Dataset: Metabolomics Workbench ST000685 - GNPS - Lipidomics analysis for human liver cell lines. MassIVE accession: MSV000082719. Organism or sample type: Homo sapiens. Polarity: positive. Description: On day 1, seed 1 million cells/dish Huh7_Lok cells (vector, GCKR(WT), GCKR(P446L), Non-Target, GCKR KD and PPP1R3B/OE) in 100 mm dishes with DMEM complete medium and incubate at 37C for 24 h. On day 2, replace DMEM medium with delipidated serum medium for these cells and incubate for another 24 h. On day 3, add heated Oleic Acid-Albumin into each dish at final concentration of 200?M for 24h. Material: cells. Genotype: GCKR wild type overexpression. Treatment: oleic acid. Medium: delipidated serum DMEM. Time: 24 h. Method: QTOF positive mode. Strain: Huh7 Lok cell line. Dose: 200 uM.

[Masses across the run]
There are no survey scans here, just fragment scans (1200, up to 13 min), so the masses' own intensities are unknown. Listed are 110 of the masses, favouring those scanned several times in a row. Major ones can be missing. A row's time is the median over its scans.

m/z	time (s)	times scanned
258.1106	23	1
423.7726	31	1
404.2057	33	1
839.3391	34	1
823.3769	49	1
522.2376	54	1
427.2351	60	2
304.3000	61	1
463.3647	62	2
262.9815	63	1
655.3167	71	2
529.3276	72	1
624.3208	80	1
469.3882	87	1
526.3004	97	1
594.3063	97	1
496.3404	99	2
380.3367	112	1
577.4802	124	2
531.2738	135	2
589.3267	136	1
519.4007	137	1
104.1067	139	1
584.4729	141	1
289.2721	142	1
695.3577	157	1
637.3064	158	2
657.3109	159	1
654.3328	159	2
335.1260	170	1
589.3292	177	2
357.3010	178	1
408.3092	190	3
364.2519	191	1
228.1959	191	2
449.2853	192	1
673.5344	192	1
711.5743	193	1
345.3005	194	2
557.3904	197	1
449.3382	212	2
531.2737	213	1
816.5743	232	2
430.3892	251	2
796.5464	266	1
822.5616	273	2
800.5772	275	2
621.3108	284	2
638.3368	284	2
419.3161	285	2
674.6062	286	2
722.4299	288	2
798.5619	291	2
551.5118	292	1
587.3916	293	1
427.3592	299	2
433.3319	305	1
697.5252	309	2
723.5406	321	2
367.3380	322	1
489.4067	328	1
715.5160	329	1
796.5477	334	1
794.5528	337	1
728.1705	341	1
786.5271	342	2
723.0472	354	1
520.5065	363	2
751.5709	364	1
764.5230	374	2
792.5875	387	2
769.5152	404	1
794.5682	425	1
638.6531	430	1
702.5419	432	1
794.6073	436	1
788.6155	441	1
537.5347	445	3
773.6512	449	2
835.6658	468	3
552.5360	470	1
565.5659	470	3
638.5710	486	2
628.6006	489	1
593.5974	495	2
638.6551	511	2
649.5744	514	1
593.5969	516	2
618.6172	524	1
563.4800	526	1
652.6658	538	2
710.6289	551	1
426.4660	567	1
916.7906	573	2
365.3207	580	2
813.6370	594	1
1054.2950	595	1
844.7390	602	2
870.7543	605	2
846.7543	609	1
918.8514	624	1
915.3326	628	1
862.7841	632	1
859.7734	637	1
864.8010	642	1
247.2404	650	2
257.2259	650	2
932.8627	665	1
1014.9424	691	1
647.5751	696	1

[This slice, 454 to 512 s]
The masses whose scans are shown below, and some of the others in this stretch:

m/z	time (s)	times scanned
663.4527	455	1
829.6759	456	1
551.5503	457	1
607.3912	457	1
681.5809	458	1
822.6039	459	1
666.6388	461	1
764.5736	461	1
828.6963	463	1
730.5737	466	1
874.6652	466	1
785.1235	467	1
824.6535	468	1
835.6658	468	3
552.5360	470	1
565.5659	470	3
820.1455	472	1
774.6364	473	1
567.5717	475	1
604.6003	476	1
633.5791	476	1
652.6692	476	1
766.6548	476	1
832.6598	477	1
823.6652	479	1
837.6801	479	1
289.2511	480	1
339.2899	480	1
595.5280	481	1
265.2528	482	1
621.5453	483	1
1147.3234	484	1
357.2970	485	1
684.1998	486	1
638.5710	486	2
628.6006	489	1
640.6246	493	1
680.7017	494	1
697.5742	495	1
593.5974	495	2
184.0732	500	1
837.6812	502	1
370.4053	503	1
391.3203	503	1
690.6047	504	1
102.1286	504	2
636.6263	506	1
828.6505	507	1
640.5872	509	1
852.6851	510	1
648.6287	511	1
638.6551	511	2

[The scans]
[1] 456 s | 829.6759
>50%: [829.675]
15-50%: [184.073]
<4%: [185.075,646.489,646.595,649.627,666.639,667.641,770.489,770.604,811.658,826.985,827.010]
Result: A weak lead: SM 42:2;O3, C47H93N2O7P, [M+H]+.
Peak assignments:
  184.073: C5H15NO4P+
  667.641: C46H83O2+
  770.604: C44H85NO7P+ (C3H9N lost)
  829.675: precursor

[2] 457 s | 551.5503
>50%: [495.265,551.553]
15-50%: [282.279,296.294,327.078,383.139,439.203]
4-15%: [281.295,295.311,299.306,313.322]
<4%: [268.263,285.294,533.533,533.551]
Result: Tentative composition C35H71N2O2+. A better scan would help confirm this.

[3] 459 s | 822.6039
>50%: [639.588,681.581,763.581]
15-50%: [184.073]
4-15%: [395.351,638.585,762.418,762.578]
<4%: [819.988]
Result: Ion formula C47H85NO8P+; adduct and structure open.
Peak assignments:
  184.073: C5H15NO4P+
  395.351: C25H47O3+
  638.585: C43H76NO2+ (C4H9O6P lost)
  639.588: C40H79O5+ (C7H6NO3P lost)
  681.581: C45H77O4+ (C2H8NO4P lost)
  762.578: C45H81NO6P+ (C2H4O2 lost)

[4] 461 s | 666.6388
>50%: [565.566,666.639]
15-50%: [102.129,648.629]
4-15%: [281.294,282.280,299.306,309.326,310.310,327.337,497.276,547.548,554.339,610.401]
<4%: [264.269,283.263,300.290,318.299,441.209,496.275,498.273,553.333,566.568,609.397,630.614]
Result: Tentative composition C42H84NO4+.

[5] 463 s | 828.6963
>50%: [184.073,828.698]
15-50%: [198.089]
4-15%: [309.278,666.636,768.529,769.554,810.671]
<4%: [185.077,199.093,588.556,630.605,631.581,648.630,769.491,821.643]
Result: Probably SM 42:3;O2, C47H91N2O6P, as [M+NH4]+.
Peak assignments:
  184.073: C5H15NO4P+
  198.089: C6H17NO4P+
  309.278: C20H37O2+
  828.698: precursor

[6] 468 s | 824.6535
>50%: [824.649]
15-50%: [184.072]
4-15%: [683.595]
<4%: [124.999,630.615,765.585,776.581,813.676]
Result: Likely formula C48H90NO7P ([M+H]+, ion C48H91NO7P+).
Peak assignments:
  184.072: C5H15NO4P+
  683.595: C45H79O4+
  824.649: precursor

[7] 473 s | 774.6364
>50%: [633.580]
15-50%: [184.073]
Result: Likely formula C44H88NO7P ([M+H]+, ion C44H89NO7P+). A better scan would help confirm this.
Peak assignments:
  184.073: C5H15NO4P+
  633.580: C41H77O4+

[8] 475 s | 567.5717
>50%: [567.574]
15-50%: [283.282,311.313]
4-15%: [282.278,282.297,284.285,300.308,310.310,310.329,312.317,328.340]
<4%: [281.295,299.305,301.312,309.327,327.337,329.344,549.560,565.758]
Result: Ion formula C36H73N2O2+; adduct and structure open. The selected precursor is its M+2 isotope peak.

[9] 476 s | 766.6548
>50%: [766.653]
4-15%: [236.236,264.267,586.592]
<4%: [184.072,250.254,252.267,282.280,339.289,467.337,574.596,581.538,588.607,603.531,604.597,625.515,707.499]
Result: Probably HexCer 40:1;O2, C46H89NO8, as [M+H-H2O]+.
Peak assignments:
  236.236: C16H30N+
  250.254: C17H32N+
  252.267: C17H34N+
  264.267: C18H34N+
  282.280: C18H36NO+
  339.289: C21H39O3+
  467.337: C27H47O6+
  586.592: C40H76NO+ (C6H12O6 lost)
  588.607: C40H78NO+ (C6H10O6 lost)
  766.653: precursor

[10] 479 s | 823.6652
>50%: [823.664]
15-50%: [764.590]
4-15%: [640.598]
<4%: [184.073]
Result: Likely formula C46H93N2O6P ([M+Na]+, ion C46H93N2NaO6P+).
Peak assignments:
  764.590: C43H84NNaO6P+ (C3H9N lost)
  823.664: precursor

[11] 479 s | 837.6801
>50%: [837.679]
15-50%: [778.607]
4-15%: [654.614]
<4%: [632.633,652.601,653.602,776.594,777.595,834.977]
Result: Probably SM 42:1;O2, C47H95N2O6P, as [M+Na]+.
Peak assignments:
  778.607: C44H86NNaO6P+ (C3H9N lost)
  837.679: precursor

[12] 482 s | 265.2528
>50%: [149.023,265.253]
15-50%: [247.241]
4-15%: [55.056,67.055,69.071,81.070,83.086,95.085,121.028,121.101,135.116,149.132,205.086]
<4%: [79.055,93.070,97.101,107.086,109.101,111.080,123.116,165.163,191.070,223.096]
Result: Ion formula C18H33O+; adduct and structure open.

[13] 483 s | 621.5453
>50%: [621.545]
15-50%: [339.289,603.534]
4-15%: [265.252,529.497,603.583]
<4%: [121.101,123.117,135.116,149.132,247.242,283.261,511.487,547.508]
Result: Tentative composition C39H73O5+.
Peak assignments:
  247.242: C18H31+
  265.252: C18H33O+
  339.289: C21H39O3+
  529.497: C36H65O2+ (C3H8O3 lost)
  603.534: C39H71O4+ (H2O lost)

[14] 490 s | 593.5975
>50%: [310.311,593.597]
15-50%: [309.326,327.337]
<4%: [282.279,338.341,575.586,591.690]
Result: Ion formula C38H77N2O2+; adduct and structure open.
Peak assignments:
  309.326: C20H41N2+
  310.311: C20H40NO+
  327.337: C20H43N2O+
  338.341: C22H44NO+
  575.586: C38H75N2O+ (H2O lost)
  593.597: precursor

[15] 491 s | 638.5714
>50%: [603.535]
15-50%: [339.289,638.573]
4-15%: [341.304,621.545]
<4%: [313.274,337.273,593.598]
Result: The fragments point to diacylglycerol: DG 18:1_18:1, C39H72O5, [M+NH4]+. Double-bond positions are not determined.
Peak assignments:
  339.289: C21H39O3+
  341.304: C21H41O3+
  603.535: C39H71O4+ (H2O + NH3 lost)
  621.545: C39H73O5+ (NH3 lost)
  638.573: precursor

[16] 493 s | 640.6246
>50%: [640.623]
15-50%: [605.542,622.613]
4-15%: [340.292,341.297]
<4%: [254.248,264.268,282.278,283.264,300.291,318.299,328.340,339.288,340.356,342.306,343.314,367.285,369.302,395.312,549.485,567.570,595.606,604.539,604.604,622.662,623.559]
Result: Likely formula C40H81NO4 ([M+H]+, ion C40H82NO4+). Class: Sphingolipids.
Peak assignments:
  264.268: C18H34N+
  282.278: C18H36NO+
  283.264: C18H35O2+
  318.299: C18H40NO3+
  339.288: C21H39O3+
  340.356: C22H46NO+
  604.604: C40H78NO2+ (2 H2O lost)
  622.613: C40H80NO3+ (H2O lost)
  640.623: precursor

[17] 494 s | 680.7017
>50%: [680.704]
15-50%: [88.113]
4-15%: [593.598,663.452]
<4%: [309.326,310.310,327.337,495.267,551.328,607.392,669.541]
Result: Formula candidates: C43H90N3O2+ 0.20. By mass alone: 88.113 C5H14N+.

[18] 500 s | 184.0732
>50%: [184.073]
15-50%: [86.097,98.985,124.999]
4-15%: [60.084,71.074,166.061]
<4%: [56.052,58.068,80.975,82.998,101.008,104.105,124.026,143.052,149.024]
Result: Ion formula C5H15NO4P+; adduct and structure open.
Peak assignments:
  86.097: C5H12N+ (H3PO4 lost)
  98.985: H4O4P+ (C5H11N lost)
  124.999: C2H6O4P+ (C3H9N lost)
  166.061: C5H13NO3P+ (H2O lost)
  184.073: precursor

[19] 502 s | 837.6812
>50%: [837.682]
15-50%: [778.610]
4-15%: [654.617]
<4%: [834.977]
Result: Lipid SM 42:1;O2 (C47H95N2O6P, [M+Na]+); chains and positions are not fixed.
Peak assignments:
  778.610: C44H86NNaO6P+ (C3H9N lost)
  837.682: precursor

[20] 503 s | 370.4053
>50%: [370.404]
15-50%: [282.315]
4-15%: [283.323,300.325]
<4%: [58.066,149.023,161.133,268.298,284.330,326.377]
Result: Ion formula C24H52NO+; adduct and structure open.
Peak assignments:
  282.315: C19H40N+ (C5H12O lost)
  284.330: C19H42N+ (C5H10O lost)
  300.325: C19H42NO+ (C5H10 lost)
  370.404: precursor

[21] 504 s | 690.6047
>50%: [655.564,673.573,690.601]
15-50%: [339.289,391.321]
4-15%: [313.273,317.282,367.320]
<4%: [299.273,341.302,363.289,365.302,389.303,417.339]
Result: [M+NH4]+ of DG 40:4, C43H76O5 (rule-based lipid annotation). Only the total of carbons and double bonds is known.
Peak assignments:
  313.273: C19H37O3+
  317.282: C22H37O+
  339.289: C21H39O3+
  367.320: C23H43O3+
  391.321: C25H43O3+
  655.564: C43H75O4+ (H2O + NH3 lost)
  673.573: C43H77O5+ (NH3 lost)
  690.601: precursor

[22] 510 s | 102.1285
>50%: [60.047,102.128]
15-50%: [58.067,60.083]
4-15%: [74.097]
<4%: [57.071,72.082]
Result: Tentative composition C6H16N+. Much of the strong signal is not assigned to this ion.

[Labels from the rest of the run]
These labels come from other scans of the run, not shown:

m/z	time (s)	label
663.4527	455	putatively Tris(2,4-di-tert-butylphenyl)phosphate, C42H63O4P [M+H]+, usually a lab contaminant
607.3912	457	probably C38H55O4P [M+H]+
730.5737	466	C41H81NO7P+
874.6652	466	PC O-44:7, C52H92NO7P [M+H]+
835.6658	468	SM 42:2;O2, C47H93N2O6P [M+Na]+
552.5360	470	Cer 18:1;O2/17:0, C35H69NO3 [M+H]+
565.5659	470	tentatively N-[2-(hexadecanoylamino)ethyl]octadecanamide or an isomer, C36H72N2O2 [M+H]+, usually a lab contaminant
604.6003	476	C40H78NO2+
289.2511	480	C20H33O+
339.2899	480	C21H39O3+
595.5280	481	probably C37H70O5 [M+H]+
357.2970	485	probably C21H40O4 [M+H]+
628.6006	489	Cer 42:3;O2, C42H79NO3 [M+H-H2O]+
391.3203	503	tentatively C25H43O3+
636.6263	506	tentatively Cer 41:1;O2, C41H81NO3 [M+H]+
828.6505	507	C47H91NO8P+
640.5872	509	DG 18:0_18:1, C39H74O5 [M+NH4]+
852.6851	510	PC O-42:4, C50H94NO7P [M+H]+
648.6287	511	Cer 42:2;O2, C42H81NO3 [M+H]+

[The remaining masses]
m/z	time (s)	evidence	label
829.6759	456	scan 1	tentatively SM 42:2;O3, C47H93N2O7P [M+H]+
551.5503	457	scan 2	tentatively C35H71N2O2+
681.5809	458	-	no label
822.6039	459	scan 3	C47H85NO8P+
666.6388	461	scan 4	tentatively C42H84NO4+
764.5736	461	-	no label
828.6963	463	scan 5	likely SM 42:3;O2, C47H91N2O6P [M+NH4]+
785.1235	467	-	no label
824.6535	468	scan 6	probably C48H90NO7P [M+H]+
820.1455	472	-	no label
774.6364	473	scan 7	probably C44H88NO7P [M+H]+
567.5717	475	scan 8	perhaps an isotope peak of C36H73N2O2+
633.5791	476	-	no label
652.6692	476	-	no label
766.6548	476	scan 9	likely HexCer 40:1;O2, C46H89NO8 [M+H-H2O]+
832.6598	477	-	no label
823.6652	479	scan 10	probably C46H93N2O6P [M+Na]+
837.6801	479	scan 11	likely SM 42:1;O2, C47H95N2O6P [M+Na]+
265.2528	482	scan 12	probably C18H33O+
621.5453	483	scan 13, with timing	probably [M+H]+ of the molecule that gives 638.5710 (DG 18:1_18:1)
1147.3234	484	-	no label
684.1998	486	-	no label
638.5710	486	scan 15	DG 18:1_18:1, C39H72O5 [M+NH4]+
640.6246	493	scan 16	probably C40H81NO4 [M+H]+
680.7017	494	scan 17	no label
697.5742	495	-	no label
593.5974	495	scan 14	C38H77N2O2+
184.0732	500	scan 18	C5H15NO4P+
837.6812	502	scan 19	SM 42:1;O2, C47H95N2O6P [M+Na]+
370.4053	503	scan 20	C24H52NO+
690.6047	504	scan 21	DG 40:4, C43H76O5 [M+NH4]+
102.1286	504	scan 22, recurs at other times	tentatively C6H16N+ (the spectrum may be mixed) (perhaps background, or a peak's tail)
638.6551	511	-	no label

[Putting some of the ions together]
- At 486 s, 2 masses probably come from one molecule, DG 18:1_18:1 (C39H72O5): 638.5710 [M+NH4]+ and 621.5453 [M+H]+.